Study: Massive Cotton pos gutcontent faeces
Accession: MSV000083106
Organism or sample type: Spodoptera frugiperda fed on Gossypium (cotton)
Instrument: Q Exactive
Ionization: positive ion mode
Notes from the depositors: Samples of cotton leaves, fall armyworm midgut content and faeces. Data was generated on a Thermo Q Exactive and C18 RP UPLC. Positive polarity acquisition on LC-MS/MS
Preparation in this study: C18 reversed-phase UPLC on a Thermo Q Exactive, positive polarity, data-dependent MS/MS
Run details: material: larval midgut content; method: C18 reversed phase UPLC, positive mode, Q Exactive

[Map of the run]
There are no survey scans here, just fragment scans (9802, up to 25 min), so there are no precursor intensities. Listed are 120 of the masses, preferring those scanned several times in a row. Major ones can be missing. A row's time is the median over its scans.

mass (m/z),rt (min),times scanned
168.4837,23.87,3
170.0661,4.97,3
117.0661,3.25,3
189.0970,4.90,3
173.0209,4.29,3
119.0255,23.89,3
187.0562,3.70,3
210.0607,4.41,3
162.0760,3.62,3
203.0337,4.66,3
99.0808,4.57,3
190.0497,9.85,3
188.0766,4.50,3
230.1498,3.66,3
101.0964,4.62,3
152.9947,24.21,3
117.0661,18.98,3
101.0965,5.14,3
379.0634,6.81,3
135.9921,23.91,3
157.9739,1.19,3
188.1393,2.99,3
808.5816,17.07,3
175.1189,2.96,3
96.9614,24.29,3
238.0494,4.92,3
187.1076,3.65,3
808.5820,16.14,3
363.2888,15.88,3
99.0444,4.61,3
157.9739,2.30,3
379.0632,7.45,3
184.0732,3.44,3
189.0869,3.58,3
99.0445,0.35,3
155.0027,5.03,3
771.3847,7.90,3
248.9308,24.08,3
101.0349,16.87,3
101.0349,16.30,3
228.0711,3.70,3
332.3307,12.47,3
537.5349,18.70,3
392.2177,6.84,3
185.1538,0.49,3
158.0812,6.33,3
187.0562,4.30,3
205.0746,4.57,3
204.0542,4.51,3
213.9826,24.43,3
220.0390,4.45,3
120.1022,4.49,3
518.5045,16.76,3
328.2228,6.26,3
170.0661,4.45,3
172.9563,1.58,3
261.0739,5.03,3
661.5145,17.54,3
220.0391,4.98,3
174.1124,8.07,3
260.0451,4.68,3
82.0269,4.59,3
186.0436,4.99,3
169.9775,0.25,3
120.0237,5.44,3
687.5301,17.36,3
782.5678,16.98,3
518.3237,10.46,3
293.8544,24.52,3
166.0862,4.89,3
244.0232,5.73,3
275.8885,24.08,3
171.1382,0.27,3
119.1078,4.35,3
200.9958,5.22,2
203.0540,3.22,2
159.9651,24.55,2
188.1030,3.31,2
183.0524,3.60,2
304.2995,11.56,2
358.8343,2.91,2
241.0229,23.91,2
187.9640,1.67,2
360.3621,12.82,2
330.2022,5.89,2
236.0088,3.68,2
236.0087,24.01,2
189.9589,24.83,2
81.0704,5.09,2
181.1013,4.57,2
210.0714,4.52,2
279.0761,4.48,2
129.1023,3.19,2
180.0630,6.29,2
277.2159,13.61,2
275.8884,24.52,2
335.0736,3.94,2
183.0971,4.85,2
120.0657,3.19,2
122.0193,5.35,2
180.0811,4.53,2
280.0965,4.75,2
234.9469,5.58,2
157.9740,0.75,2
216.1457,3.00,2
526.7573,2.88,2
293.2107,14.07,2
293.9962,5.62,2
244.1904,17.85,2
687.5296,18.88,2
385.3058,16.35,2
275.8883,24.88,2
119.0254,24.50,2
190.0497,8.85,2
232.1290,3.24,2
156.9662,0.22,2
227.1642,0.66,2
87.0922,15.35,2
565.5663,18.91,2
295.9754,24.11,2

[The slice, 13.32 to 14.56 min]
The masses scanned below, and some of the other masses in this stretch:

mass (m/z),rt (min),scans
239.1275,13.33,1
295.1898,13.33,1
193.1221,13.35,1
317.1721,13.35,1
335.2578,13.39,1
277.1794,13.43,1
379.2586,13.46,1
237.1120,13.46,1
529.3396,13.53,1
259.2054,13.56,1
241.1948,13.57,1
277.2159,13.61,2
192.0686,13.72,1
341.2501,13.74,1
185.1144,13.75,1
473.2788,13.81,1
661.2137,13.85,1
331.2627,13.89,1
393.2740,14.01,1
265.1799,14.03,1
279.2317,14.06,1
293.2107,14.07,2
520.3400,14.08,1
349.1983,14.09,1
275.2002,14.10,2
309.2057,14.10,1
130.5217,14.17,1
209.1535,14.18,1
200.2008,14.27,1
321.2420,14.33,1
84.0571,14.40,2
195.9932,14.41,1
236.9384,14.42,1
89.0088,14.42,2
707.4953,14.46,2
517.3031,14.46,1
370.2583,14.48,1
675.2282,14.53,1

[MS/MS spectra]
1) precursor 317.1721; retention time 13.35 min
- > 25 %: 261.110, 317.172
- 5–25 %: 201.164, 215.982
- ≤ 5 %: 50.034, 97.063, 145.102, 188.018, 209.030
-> Composition C17H26NaO4+; not identified further.
Peak formulas, by exact mass: 97.063 C4H10NaO+; 145.102 C11H13+; 201.164 C15H21+; 261.110 C13H18NaO4+; 317.172 C17H26NaO4+ precursor

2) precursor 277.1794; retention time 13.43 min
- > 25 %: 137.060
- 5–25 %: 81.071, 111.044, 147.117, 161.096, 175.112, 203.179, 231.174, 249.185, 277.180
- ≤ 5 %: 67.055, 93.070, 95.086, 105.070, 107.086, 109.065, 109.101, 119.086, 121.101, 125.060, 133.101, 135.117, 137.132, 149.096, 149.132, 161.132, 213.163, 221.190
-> Composition C17H25O3+; not identified further.
Peak formulas, by exact mass: 81.071 C6H9+; 95.086 C7H11+; 109.065 C7H9O+; 111.044 C6H7O2+; 121.101 C9H13+; 135.117 C10H15+; 137.060 C8H9O2+; 147.117 C11H15+; 161.096 C11H13O+; 175.112 C12H15O+; 203.179 C15H23+; 231.174 C16H23O+; 249.185 C16H25O2+; 277.180 C17H25O3+ precursor

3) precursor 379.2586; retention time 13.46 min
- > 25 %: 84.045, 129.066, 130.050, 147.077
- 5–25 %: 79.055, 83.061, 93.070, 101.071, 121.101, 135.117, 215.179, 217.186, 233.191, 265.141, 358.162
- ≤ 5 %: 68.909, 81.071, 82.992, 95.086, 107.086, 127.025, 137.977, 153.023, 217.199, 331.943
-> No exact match. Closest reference: FA 16:1 amide of glutamine ([M+H]+ 383.2904), shifted by -4.0313 (-H4). That gives C21H34N2O4 ([M+H]+). Likely change: four fewer hydrogens (two more double bonds or rings). The formula is firmer than the structure.
Peak formulas, by exact mass: 79.055 C6H7+; 81.071 C6H9+; 83.061 C4H7N2+; 84.045 C4H6NO+; 93.070 C7H9+; 95.086 C7H11+; 101.071 C4H9N2O+; 107.086 C8H11+; 121.101 C9H13+; 129.066 C5H9N2O2+; 130.050 C5H8NO3+; 135.117 C10H15+; 147.077 C5H11N2O3+; 215.179 C16H23+; 233.191 C16H25O+

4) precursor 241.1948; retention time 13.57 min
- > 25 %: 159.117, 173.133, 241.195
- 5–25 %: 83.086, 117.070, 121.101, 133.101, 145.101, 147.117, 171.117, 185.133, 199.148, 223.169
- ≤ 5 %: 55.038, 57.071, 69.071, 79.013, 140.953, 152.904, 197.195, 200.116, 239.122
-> Composition C18H25+; not identified further.
Peak formulas, by exact mass: 57.071 C4H9+; 69.071 C5H9+; 83.086 C6H11+; 117.070 C9H9+; 121.101 C9H13+; 133.101 C10H13+; 145.101 C11H13+; 147.117 C11H15+; 159.117 C12H15+; 171.117 C13H15+; 173.133 C13H17+; 185.133 C14H17+; 199.148 C15H19+; 241.195 C18H25+ precursor

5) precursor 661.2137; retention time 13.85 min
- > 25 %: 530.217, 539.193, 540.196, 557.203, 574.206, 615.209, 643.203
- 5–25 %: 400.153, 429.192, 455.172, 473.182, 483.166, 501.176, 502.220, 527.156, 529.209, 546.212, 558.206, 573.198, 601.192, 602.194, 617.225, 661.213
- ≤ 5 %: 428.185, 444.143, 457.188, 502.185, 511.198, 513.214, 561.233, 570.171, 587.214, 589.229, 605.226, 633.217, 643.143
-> Ion C30H37ClF3N2O9+; neutral C30H36ClF3N2O9, RDBE 12; structure open.
Peak formulas, by exact mass: 502.220 C25H35ClF2NO5+; 539.193 C27H31ClF3N2O4+; 540.196 C27H33ClF2NO6+; 546.212 C29H31F3NO6+; 557.203 C27H33ClF3N2O5+; 589.229 C28H37ClF3N2O6+; 601.192 C28H33ClF3N2O7+; 615.209 C29H35ClF3N2O7+; 617.225 C29H37ClF3N2O7+; 643.203 C30H35ClF3N2O8+; 661.213 C30H37ClF3N2O9+ precursor

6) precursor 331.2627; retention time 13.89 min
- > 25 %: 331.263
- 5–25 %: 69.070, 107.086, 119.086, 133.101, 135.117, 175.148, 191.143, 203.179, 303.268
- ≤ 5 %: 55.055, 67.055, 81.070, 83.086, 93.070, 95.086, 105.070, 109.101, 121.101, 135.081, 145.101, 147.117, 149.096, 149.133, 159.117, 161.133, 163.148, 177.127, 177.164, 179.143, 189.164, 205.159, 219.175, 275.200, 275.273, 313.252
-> Composition C22H35O2+; not identified further.
Peak formulas, by exact mass: 55.055 C4H7+; 67.055 C5H7+; 69.070 C5H9+; 81.070 C6H9+; 83.086 C6H11+; 93.070 C7H9+; 95.086 C7H11+; 105.070 C8H9+; 107.086 C8H11+; 109.101 C8H13+; 119.086 C9H11+; 121.101 C9H13+; 133.101 C10H13+; 135.081 C9H11O+; 135.117 C10H15+; 145.101 C11H13+; 147.117 C11H15+; 149.096 C10H13O+; 149.133 C11H17+; 159.117 C12H15+; 161.133 C12H17+; 163.148 C12H19+; 175.148 C13H19+; 177.127 C12H17O+; 177.164 C13H21+; 179.143 C12H19O+; 189.164 C14H21+; 191.143 C13H19O+; 203.179 C15H23+; 205.159 C14H21O+; 219.175 C15H23O+; 275.273 C20H35+; 331.263 C22H35O2+ precursor

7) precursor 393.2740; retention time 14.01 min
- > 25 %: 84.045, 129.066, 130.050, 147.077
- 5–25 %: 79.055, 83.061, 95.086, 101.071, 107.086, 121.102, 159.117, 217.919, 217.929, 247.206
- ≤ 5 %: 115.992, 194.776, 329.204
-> Level 3: related to FA 19:2 amide of glutamine, with -C2H6 (-30.0470 Da). That gives C22H36N2O4 ([M+H]+). The scaffold is a hypothesis.
Peak formulas, by exact mass: 79.055 C6H7+; 83.061 C4H7N2+; 84.045 C4H6NO+; 95.086 C7H11+; 101.071 C4H9N2O+; 107.086 C8H11+; 121.102 C9H13+; 129.066 C5H9N2O2+; 130.050 C5H8NO3+; 147.077 C5H11N2O3+; 247.206 C17H27O+

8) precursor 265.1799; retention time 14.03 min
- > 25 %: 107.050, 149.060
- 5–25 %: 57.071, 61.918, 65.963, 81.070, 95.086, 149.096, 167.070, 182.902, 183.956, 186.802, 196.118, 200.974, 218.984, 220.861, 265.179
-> C16H25O3+; most likely C16H24O3 as [M+H]+. No structure assigned.
Structure candidates for C16H24O3 [M+H]+, most likely first: 7% CCCCCCCOC(=O)CCc1ccc(O)cc1 (in silico); 4% propyl 3-(3-tert-butyl-4-hydroxyphenyl)propanoate, CCCOC(=O)CCc1ccc(O)c(C(C)(C)C)c1; 89% other
Peak formulas, by exact mass: 57.071 C4H9+; 81.070 C6H9+; 95.086 C7H11+; 107.050 C7H7O+; 149.060 C9H9O2+; 149.096 C10H13O+; 167.070 C9H11O3+; 265.179 C16H25O3+ precursor

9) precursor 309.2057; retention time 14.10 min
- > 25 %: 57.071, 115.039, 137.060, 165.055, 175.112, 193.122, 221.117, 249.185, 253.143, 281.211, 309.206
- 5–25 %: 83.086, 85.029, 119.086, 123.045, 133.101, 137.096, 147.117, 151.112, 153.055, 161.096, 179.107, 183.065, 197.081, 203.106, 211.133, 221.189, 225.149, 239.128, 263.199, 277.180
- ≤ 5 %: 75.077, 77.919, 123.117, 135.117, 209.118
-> Composition C18H29O4+; not identified further.
Peak formulas, by exact mass: 57.071 C4H9+; 83.086 C6H11+; 85.029 C4H5O2+; 115.039 C5H7O3+; 119.086 C9H11+; 123.045 C7H7O2+; 123.117 C9H15+; 133.101 C10H13+; 135.117 C10H15+; 137.060 C8H9O2+; 137.096 C9H13O+; 147.117 C11H15+; 151.112 C10H15O+; 153.055 C8H9O3+; 161.096 C11H13O+; 165.055 C9H9O3+; 175.112 C12H15O+; 179.107 C11H15O2+; 183.065 C9H11O4+; 193.122 C12H17O2+; 197.081 C10H13O4+; 211.133 C12H19O3+; 221.117 C13H17O3+; 225.149 C13H21O3+; 239.128 C13H19O4+; 249.185 C16H25O2+; 277.180 C17H25O3+; 281.211 C17H29O3+; 309.206 C18H29O4+ precursor

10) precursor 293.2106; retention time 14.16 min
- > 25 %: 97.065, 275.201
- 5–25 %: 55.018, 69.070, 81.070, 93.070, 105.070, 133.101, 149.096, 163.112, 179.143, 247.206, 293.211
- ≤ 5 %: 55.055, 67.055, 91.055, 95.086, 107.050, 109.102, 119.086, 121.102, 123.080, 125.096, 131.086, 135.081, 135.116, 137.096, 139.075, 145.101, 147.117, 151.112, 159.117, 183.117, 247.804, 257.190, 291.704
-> Composition C18H29O3+; not identified further.
Peak formulas, by exact mass: 55.018 C3H3O+; 67.055 C5H7+; 69.070 C5H9+; 81.070 C6H9+; 91.055 C7H7+; 93.070 C7H9+; 97.065 C6H9O+; 105.070 C8H9+; 107.050 C7H7O+; 109.102 C8H13+; 133.101 C10H13+; 137.096 C9H13O+; 147.117 C11H15+; 149.096 C10H13O+; 151.112 C10H15O+; 163.112 C11H15O+; 179.143 C12H19O+; 247.206 C17H27O+; 275.201 C18H27O2+; 293.211 C18H29O3+ precursor

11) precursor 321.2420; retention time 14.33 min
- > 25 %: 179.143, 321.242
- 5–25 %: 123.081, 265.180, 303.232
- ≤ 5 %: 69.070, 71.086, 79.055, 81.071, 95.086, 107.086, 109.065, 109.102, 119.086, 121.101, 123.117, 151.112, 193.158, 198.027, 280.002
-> A weak lead: FA 20:4;O, C20H32O3, [M+H]+.
Peak formulas, by exact mass: 71.086 C5H11+; 79.055 C6H7+; 81.071 C6H9+; 95.086 C7H11+; 107.086 C8H11+; 109.065 C7H9O+; 109.102 C8H13+; 119.086 C9H11+; 121.101 C9H13+; 123.081 C8H11O+; 151.112 C10H15O+; 179.143 C12H19O+; 193.158 C13H21O+; 265.180 C16H25O3+; 321.242 C20H33O3+ precursor

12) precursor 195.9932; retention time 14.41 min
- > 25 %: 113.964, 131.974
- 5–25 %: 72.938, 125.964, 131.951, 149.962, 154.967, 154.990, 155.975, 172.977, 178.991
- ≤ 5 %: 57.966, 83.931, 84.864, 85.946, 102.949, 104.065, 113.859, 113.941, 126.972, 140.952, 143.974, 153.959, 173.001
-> Reads as inorganic or metal-containing ion.

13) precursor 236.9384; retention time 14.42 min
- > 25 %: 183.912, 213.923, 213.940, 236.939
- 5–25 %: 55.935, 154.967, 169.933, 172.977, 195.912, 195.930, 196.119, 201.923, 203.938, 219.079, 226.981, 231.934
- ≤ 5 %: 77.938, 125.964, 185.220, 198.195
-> Reads as inorganic or metal-containing ion.

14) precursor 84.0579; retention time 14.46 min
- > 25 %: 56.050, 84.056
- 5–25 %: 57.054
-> C3H6N3+; most likely C3H5N3 as [M+H]+. No structure assigned.

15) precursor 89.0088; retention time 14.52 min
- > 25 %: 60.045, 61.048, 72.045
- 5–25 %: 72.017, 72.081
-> No confident match or formula.

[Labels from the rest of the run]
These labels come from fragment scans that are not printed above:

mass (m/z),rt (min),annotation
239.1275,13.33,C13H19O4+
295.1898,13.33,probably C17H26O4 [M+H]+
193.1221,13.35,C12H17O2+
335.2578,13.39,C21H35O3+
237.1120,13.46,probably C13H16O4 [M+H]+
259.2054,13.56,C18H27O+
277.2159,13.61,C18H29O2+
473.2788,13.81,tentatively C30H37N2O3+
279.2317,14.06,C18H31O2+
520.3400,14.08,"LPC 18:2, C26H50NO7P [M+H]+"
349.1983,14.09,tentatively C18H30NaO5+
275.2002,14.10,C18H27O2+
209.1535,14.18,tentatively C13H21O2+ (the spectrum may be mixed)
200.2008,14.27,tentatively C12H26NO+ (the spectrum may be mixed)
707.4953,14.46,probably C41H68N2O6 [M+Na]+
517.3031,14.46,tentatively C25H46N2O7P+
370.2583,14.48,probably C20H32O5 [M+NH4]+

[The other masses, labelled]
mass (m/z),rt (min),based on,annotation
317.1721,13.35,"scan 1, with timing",probably [M+Na]+ of the molecule that gives 295.1898 (C17H26O4)
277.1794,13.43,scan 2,C17H25O3+
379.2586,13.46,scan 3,probably C21H34N2O4 [M+H]+
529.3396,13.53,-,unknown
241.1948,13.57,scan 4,C18H25+
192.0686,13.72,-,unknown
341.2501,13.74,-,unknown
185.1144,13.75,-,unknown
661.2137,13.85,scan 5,C30H37ClF3N2O9+
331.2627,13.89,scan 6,C22H35O2+
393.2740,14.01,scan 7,probably C22H36N2O4 [M+H]+
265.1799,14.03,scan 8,probably C16H24O3 [M+H]+
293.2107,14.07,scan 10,C18H29O3+
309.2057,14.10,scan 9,C18H29O4+
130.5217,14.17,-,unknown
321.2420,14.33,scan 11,"tentatively FA 20:4;O, C20H32O3 [M+H]+"
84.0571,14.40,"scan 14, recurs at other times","probably C3H5N3 [M+H]+ (perhaps background, or a peak's tail)"
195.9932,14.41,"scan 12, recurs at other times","probably an inorganic or metal-containing ion (perhaps background, or a peak's tail)"
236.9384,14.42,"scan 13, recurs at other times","probably an inorganic or metal-containing ion (perhaps background, or a peak's tail)"
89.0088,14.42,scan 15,unknown
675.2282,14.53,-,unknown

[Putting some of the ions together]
- At 13.33 min, 2 masses probably come from one molecule, C17H26O4: 295.1898 [M+H]+ and 317.1721 [M+Na]+.